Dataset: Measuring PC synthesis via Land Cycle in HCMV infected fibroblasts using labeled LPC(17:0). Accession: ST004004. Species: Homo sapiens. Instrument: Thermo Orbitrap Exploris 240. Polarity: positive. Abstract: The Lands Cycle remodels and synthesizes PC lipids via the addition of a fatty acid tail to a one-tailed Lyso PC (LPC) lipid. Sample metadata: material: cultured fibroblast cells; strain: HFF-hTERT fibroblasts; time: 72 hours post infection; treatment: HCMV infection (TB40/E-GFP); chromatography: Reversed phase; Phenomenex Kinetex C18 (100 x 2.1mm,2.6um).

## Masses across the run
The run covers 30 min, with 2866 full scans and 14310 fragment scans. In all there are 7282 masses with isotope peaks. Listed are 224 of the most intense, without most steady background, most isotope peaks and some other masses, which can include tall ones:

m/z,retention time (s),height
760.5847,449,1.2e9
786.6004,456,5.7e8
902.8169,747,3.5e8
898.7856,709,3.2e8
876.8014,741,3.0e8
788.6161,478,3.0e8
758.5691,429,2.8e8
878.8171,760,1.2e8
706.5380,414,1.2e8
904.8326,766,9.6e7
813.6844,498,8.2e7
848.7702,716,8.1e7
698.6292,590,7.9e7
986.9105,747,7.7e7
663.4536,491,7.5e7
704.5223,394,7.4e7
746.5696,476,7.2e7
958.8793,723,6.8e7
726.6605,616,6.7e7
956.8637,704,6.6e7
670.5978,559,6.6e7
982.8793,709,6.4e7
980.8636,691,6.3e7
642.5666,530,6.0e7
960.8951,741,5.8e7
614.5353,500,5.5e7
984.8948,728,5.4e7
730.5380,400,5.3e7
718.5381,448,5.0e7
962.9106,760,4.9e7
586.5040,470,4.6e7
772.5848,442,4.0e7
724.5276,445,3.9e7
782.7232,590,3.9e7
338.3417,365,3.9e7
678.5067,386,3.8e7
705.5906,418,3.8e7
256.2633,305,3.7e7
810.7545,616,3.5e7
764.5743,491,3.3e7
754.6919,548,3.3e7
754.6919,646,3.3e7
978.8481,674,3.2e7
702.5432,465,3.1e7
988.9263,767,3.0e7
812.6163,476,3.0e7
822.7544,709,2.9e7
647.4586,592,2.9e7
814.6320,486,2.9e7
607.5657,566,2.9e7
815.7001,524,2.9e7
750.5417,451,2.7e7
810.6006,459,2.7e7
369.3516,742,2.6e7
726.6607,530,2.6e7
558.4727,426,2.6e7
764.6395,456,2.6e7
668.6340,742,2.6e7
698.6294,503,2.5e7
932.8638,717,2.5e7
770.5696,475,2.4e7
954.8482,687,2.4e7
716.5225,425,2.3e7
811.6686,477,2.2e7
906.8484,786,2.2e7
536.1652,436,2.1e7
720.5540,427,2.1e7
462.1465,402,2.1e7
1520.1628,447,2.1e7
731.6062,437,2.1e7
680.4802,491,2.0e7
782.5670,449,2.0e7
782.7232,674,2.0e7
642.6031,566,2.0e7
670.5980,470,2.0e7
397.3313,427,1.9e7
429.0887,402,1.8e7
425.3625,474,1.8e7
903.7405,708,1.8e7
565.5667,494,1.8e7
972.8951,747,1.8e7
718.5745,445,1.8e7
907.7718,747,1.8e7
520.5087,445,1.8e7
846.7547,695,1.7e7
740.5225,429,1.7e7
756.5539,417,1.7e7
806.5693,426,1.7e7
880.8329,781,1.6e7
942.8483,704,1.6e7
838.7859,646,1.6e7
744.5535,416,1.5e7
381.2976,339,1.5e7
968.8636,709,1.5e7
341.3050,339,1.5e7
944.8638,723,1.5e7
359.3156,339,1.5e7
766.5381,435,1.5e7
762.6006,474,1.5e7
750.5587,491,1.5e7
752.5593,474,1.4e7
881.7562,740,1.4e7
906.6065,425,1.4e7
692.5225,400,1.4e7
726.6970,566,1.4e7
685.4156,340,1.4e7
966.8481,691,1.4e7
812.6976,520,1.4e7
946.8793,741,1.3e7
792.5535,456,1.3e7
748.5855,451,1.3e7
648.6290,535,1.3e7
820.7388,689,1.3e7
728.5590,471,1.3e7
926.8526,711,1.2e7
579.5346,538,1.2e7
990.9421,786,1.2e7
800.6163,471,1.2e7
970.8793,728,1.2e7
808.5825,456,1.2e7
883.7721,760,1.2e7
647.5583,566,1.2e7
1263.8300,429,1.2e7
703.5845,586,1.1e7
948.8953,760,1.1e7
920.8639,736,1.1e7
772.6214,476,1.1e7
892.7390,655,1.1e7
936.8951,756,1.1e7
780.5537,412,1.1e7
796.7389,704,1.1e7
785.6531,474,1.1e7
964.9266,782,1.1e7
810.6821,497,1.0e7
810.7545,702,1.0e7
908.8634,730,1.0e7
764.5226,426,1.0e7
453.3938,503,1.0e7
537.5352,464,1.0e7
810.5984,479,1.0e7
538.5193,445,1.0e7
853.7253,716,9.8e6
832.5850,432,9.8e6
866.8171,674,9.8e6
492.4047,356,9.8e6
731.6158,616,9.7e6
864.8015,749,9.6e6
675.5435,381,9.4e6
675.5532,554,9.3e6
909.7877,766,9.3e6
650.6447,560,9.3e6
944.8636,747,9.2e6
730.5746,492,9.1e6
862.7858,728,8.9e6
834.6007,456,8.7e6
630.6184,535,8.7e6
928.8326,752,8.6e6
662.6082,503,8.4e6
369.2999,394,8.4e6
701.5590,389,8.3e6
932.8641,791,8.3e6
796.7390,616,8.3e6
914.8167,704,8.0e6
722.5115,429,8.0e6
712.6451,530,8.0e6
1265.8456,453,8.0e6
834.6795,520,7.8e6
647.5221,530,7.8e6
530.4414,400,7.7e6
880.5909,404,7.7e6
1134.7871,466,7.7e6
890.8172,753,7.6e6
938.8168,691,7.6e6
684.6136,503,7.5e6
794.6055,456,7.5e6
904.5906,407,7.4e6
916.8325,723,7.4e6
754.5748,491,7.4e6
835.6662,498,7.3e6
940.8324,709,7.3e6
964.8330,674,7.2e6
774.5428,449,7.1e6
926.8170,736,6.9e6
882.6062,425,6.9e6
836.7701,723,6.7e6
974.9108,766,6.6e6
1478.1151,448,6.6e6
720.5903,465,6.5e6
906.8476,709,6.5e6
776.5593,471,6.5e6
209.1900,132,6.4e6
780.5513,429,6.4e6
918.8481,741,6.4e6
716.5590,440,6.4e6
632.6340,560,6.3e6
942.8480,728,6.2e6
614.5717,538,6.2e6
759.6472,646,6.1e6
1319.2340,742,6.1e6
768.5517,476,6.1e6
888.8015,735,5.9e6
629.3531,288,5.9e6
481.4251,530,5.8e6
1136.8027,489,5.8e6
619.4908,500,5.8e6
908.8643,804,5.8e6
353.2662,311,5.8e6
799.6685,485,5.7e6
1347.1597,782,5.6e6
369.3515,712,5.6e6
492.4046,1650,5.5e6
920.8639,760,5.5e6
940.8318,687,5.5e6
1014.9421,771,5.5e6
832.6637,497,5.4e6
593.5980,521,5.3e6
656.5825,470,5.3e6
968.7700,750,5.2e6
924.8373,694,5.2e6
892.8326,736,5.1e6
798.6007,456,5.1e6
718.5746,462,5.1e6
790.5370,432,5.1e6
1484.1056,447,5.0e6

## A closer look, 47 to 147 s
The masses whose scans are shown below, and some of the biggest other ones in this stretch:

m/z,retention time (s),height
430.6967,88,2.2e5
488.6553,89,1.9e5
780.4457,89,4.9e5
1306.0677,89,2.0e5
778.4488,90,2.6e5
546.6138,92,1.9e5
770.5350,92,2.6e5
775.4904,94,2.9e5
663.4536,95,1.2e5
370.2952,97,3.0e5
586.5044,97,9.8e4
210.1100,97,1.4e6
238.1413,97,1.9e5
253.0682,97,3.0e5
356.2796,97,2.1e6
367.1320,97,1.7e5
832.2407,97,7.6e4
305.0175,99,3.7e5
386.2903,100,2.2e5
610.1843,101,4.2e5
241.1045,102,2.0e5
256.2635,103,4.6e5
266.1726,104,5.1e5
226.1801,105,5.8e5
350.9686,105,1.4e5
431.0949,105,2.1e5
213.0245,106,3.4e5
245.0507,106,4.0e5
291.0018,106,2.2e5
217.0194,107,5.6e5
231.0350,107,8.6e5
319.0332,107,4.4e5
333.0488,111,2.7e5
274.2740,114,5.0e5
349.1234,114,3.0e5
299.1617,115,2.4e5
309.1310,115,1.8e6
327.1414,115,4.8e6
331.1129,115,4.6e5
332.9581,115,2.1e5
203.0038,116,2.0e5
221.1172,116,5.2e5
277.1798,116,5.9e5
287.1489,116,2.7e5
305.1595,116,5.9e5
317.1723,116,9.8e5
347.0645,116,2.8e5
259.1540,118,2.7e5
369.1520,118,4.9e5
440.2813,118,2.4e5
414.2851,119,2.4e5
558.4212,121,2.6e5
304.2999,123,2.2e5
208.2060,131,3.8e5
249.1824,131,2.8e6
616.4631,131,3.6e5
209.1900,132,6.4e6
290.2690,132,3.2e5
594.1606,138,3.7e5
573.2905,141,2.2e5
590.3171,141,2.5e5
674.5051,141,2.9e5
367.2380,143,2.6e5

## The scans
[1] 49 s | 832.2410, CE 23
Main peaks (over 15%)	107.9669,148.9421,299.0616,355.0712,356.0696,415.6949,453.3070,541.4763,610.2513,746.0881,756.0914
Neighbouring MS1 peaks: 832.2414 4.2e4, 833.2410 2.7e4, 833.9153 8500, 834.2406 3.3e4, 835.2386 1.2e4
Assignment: Reads as siloxane background ion. A better scan would help confirm this.

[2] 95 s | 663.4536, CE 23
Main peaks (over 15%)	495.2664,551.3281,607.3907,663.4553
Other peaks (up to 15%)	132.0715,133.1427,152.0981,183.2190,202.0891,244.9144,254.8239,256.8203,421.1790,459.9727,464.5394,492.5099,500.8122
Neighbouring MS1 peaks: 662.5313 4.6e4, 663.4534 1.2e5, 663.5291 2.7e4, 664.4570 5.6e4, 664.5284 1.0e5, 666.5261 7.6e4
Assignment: [M+H]+ of C42H63O4P, probably Tris(2,4-di-tert-butylphenyl)phosphate, CC(C)(C)c1ccc(OP(=O)(Oc2ccc(C(C)(C)C)cc2C(C)(C)C)Oc2ccc(C(C)(C)C)cc2C(C)(C)C)c(C(C)(C)C)c1. Likely class: Organic phosphoric acids and derivatives.
Assigned peaks:
495.2664 = C30H40O4P+
551.3281 = C34H48O4P+
607.3907 = C38H56O4P+ loss of C4H8
663.4553 = C42H64O4P+ precursor
Ranked candidates for C42H63O4P [M+H]+:
Tris(2,4-di-tert-butylphenyl)phosphate, CC(C)(C)c1ccc(OP(=O)(Oc2ccc(C(C)(C)C)cc2C(C)(C)C)Oc2ccc(C(C)(C)C)cc2C(C)(C)C)c(C(C)(C)C)c1: 76%
other: 24%

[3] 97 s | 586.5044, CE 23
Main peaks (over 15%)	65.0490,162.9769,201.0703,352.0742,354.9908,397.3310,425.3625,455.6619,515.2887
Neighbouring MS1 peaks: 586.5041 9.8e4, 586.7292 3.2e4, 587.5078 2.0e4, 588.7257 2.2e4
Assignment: Tentative composition C34H68NO6+.

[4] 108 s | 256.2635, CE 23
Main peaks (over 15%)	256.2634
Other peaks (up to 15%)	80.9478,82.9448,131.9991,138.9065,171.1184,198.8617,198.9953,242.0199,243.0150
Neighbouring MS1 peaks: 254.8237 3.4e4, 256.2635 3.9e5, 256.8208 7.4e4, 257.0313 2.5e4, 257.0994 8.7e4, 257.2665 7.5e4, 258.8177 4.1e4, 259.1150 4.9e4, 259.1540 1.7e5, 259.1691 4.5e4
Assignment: Tentative composition C16H34NO+. A better scan would help confirm this.

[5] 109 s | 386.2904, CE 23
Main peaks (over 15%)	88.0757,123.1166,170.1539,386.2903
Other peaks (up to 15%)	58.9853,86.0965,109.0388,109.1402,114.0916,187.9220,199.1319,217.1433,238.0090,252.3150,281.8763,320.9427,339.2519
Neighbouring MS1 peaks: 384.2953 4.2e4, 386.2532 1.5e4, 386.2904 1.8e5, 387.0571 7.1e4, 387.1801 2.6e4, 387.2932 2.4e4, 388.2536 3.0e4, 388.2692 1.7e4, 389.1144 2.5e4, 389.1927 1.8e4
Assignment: [M+H]+ of C21H39NO5; a weak lead is COC(=O)CCCCCCCCC(=O)OC1CC(C)(C)N(OC)C(C)(C)C1 or something close to it. Likely class: Fatty Acyls.
Assigned peaks:
86.0965 = C5H12N+
88.0757 = C4H10NO+
114.0916 = C6H12NO+
123.1166 = C9H15+
170.1539 = C10H20NO+
199.1319 = C11H19O3+
217.1433 = C11H21O4+
339.2519 = C20H35O4+ loss of CH5NO
386.2903 = C21H40NO5+ precursor

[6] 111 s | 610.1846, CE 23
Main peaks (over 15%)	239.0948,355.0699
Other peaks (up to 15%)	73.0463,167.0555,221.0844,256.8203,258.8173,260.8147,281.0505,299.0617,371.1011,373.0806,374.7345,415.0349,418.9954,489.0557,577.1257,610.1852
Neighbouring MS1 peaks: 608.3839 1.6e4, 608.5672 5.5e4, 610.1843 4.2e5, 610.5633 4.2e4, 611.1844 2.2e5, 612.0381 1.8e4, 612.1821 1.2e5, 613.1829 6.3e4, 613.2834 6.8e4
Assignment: Reads as siloxane background ion.

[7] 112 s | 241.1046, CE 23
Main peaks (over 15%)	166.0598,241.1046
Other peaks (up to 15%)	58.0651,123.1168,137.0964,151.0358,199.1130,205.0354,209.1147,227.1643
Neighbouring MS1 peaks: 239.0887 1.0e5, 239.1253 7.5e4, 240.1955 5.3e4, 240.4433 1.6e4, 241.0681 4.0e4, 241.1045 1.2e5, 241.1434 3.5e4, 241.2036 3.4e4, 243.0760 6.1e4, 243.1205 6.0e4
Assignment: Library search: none. No confident formula. The spectrum may be mixed.

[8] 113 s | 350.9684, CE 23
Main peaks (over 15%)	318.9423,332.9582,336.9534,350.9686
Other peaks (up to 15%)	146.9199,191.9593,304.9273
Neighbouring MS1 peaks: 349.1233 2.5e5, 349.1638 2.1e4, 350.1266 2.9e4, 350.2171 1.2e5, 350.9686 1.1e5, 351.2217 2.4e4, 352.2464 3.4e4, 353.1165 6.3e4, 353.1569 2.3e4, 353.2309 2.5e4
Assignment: Reads as inorganic or metal-containing ion.

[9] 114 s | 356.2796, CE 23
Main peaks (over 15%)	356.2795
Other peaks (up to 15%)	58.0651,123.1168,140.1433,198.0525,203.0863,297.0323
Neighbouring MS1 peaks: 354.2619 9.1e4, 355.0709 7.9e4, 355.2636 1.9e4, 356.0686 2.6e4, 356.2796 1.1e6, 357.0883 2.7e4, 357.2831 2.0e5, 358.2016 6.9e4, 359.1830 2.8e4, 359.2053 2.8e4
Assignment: Composition C20H38NO4+; not identified further.
Assigned peaks:
58.0651 = C3H8N+
123.1168 = C9H15+
140.1433 = C9H18N+
356.2795 = C20H38NO4+ precursor

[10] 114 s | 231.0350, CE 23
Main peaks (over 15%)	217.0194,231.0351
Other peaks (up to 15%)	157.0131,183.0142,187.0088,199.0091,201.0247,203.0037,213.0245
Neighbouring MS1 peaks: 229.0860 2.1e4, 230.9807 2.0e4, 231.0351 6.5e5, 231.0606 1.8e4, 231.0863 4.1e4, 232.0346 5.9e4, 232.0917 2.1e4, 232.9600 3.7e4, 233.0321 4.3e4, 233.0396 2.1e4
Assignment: Reads as metal adduct ion.

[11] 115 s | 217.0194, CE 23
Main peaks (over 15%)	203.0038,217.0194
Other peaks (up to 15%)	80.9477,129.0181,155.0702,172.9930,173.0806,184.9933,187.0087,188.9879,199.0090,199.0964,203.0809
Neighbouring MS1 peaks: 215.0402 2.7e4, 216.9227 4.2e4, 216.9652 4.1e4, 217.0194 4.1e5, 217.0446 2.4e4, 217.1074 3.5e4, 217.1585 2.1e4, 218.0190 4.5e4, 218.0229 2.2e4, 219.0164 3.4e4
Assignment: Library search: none. Tentative formulas, best first: C7H10N2O2PS+, score 0.15. Mass differences fit H2O to 199.0090, CH2O to 187.0087.

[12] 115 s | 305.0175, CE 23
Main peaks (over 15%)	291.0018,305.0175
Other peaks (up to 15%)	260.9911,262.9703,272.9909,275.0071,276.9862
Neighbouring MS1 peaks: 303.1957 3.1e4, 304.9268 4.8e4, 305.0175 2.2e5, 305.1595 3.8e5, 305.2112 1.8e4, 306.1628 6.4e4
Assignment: Reads as metal adduct ion. The spectrum may be mixed.

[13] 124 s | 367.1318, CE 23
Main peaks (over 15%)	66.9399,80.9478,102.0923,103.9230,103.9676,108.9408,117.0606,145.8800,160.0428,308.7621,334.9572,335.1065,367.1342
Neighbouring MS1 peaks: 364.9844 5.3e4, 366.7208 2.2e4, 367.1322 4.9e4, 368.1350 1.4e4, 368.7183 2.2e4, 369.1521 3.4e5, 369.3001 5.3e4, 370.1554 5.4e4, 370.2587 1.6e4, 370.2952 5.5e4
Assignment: Composition C17H23N2O5S+; not identified further. A better scan would help confirm this.

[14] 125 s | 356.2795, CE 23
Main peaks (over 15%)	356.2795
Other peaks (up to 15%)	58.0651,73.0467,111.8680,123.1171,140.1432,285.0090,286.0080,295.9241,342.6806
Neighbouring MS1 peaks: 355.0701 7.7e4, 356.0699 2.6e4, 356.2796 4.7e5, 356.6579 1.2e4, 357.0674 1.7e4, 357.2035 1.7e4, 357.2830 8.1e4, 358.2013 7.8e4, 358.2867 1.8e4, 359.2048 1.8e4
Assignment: Ion C20H38NO4+, likely [M+H]+ of C20H37NO4; structure open. Likely class: Fatty Acyls.
Assigned peaks:
58.0651 = C3H8N+
123.1171 = C9H15+
140.1432 = C9H18N+
356.2795 = C20H38NO4+ precursor

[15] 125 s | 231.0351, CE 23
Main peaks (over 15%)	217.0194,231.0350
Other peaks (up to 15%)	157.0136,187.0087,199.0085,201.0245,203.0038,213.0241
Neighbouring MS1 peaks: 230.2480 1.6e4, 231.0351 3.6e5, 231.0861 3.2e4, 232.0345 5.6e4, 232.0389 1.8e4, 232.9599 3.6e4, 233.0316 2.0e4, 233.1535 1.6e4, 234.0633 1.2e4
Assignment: Reads as metal adduct ion.

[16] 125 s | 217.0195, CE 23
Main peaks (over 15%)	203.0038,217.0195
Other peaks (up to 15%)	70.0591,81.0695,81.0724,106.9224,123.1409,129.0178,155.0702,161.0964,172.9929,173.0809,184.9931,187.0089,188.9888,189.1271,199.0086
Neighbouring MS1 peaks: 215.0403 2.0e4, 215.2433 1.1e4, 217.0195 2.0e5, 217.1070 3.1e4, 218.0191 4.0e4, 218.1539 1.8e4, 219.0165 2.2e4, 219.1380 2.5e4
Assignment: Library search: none. Tentative formulas, best first: C8H10ClN2OS+, score 0.88; C7H10N2O2PS+, score 0.09. If right, neutral C8H9ClN2OS, [M+H]+. Assuming C8H10ClN2OS+: assigned ions: 203.0038 C7H8ClN2OS+, 199.0086 C8H8ClN2S+, 188.9888 C6H6ClN2OS+, 187.0089 C7H8ClN2S+, 184.9931 C7H6ClN2S+, 172.9929 C6H6ClN2S+. Mass differences fit H2O to 199.0086, CH2O to 187.0089.

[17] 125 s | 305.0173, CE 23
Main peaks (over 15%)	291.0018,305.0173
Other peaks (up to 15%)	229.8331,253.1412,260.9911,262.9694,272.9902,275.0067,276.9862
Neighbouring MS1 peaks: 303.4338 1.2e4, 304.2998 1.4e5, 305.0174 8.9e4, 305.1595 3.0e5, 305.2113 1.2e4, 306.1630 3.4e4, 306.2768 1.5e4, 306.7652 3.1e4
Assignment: Reads as metal adduct ion. The spectrum may be mixed.

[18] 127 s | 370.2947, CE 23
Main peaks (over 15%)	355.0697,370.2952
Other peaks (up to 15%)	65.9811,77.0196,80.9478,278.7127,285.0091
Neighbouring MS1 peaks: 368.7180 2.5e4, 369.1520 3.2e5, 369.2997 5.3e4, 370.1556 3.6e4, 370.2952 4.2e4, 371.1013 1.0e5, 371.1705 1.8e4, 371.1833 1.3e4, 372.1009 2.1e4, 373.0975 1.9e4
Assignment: Tentative composition C21H40NO4+. A better scan would help confirm this.

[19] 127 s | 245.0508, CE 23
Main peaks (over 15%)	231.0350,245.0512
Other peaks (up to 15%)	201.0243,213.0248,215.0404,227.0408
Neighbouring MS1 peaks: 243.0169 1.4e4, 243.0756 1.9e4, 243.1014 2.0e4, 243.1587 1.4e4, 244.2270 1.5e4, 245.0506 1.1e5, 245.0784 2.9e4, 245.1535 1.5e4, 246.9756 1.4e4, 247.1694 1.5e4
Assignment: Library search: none. Tentative formulas, best first: C10H14ClN2OS+, score 0.72. If right, neutral C10H13ClN2OS, [M+H]+. Assuming C10H14ClN2OS+: assigned ions: 231.0350 C9H12ClN2OS+, 215.0404 C9H12ClN2S+, 213.0248 C9H10ClN2S+, 201.0243 C8H10ClN2S+. Mass differences fit CH4O to 213.0248.

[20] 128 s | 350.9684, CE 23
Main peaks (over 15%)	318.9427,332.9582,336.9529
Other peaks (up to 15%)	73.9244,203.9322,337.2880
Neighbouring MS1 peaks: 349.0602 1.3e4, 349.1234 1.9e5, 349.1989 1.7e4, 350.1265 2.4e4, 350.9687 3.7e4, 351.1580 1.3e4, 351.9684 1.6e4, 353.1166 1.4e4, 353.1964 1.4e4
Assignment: Reads as inorganic or metal-containing ion.

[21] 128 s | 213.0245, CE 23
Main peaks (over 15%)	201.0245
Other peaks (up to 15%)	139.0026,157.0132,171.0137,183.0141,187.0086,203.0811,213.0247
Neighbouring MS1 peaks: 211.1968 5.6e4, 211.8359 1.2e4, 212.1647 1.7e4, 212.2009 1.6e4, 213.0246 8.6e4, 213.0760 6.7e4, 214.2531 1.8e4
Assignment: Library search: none. Tentative formulas, best first: C9H10ClN2S+, score 0.18. Mass differences fit CH2O to 183.0141.

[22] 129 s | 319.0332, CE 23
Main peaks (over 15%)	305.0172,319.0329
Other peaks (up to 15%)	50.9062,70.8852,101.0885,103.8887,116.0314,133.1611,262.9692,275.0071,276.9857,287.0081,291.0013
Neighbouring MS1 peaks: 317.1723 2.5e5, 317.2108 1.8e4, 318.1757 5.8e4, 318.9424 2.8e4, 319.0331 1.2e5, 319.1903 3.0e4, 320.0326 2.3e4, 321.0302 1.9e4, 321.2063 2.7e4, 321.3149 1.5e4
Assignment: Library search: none. Tentative formulas, best first: C8H15O11S+, score 0.67. If right, neutral C8H14O11S, [M+H]+. Assuming C8H15O11S+: fragments: 305.0172 C7H13O11S+, 291.0013 C6H11O11S+, 275.0071 C6H11O10S+.

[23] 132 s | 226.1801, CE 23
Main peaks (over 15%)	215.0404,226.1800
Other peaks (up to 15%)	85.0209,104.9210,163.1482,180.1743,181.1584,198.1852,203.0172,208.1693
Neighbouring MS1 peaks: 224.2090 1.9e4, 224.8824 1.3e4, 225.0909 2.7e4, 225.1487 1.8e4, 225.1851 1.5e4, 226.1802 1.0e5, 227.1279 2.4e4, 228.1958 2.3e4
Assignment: Tentative composition C13H24NO2+. A better scan would help confirm this.

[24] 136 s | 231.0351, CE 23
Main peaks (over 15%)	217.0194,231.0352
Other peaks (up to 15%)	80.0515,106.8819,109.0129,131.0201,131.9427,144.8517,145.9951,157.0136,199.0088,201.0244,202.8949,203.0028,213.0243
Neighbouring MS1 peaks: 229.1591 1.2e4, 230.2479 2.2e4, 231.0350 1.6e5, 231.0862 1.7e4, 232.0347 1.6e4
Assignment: Reads as metal adduct ion.

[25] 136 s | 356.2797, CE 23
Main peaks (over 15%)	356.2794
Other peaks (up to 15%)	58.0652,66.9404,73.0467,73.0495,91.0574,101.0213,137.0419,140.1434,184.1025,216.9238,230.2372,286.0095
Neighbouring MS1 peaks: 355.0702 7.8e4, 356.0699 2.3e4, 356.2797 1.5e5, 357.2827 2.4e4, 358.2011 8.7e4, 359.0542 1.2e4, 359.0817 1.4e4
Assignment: Composition C20H38NO4+; not identified further. A better scan would help confirm this.

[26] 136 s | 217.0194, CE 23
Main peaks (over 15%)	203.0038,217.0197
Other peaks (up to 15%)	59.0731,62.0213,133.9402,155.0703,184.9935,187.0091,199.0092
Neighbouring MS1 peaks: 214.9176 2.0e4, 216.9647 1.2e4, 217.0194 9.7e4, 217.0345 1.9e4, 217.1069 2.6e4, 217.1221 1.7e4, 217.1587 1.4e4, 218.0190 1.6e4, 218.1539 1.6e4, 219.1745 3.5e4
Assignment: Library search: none. Tentative formulas, best first: C8H10ClN2OS+, score 0.72. If right, neutral C8H9ClN2OS, [M+H]+. Assuming C8H10ClN2OS+: assigned product ions: 203.0038 C7H8ClN2OS+, 199.0092 C8H8ClN2S+, 187.0091 C7H8ClN2S+, 184.9935 C7H6ClN2S+. Mass differences fit H2O to 199.0092, CH2O to 187.0091, CH4O to 184.9935.

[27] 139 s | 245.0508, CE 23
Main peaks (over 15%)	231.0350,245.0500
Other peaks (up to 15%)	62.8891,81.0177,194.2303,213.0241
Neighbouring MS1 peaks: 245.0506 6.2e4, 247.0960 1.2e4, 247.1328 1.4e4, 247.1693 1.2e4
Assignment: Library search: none. Tentative formulas, best first: C10H14ClN2OS+, score 0.62. If right, neutral C10H13ClN2OS, [M+H]+. Assuming C10H14ClN2OS+: assigned product ions: 231.0350 C9H12ClN2OS+, 213.0241 C9H10ClN2S+. Mass differences fit CH4O to 213.0241.

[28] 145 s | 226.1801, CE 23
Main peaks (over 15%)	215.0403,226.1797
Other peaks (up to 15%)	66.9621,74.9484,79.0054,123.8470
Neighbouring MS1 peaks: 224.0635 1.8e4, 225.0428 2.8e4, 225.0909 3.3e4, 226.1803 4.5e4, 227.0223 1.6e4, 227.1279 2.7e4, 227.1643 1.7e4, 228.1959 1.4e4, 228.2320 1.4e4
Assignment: Tentative composition C13H24NO2+.

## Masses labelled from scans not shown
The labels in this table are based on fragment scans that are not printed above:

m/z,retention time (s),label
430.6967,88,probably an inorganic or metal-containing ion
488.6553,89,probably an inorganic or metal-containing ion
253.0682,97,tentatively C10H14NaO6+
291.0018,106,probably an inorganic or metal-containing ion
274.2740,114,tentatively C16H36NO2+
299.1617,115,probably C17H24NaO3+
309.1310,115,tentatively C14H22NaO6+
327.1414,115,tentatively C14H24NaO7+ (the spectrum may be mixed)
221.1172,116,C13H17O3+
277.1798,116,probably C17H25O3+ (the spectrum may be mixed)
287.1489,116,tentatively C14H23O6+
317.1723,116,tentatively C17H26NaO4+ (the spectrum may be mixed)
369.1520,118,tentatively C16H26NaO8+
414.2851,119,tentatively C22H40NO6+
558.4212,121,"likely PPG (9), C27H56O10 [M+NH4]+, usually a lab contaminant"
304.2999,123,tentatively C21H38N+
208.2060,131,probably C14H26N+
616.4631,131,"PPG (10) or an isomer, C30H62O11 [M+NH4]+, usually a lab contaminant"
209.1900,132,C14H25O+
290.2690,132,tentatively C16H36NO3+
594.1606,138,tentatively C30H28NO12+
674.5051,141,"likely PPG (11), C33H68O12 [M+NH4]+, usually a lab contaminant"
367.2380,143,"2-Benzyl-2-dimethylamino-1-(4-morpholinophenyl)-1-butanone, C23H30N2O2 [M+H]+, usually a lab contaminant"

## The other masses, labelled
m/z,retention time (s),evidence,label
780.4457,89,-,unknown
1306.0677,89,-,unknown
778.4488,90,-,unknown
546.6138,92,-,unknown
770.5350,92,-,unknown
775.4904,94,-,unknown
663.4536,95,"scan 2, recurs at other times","likely Tris(2,4-di-tert-butylphenyl)phosphate, C42H63O4P [M+H]+, usually a lab contaminant (perhaps background, or a peak's tail)"
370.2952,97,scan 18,tentatively C21H40NO4+
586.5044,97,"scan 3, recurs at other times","tentatively C34H68NO6+ (perhaps background, or a peak's tail)"
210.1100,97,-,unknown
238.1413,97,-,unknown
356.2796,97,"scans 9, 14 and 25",probably C20H37NO4 [M+H]+
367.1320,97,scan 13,probably C17H23N2O5S+
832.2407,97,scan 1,probably a siloxane background ion
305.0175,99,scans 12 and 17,probably a metal adduct ion
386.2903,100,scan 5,"tentatively COC(=O)CCCCCCCCC(=O)OC1CC(C)(C)N(OC)C(C)(C)C1 or an isomer, C21H39NO5 [M+H]+, usually a lab contaminant"
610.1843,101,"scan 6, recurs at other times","probably a siloxane background ion (perhaps background, or a peak's tail)"
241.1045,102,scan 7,unknown
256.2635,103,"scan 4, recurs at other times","tentatively C16H34NO+ (perhaps background, or a peak's tail)"
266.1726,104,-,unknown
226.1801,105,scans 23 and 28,tentatively C13H24NO2+
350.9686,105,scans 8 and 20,probably an inorganic or metal-containing ion
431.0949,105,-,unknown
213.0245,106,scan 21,unknown
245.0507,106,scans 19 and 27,unknown
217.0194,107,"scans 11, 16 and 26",unknown
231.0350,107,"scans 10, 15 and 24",probably a metal adduct ion
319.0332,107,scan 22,unknown
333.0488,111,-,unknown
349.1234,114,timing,probably [M+2Na-H]+ of the molecule that gives 327.1414 (tentatively C14H24O7)
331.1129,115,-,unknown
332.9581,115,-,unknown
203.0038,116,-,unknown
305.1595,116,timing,probably [M+H]+ of the molecule that gives 327.1414 (tentatively C14H24O7)
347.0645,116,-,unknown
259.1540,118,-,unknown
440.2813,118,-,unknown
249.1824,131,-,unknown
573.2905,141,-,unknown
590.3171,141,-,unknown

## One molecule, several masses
- At 115 s, 3 masses probably come from one molecule, C14H24O7: 327.1414 [M+Na]+, 305.1595 [M+H]+ and 349.1234 [M+2Na-H]+.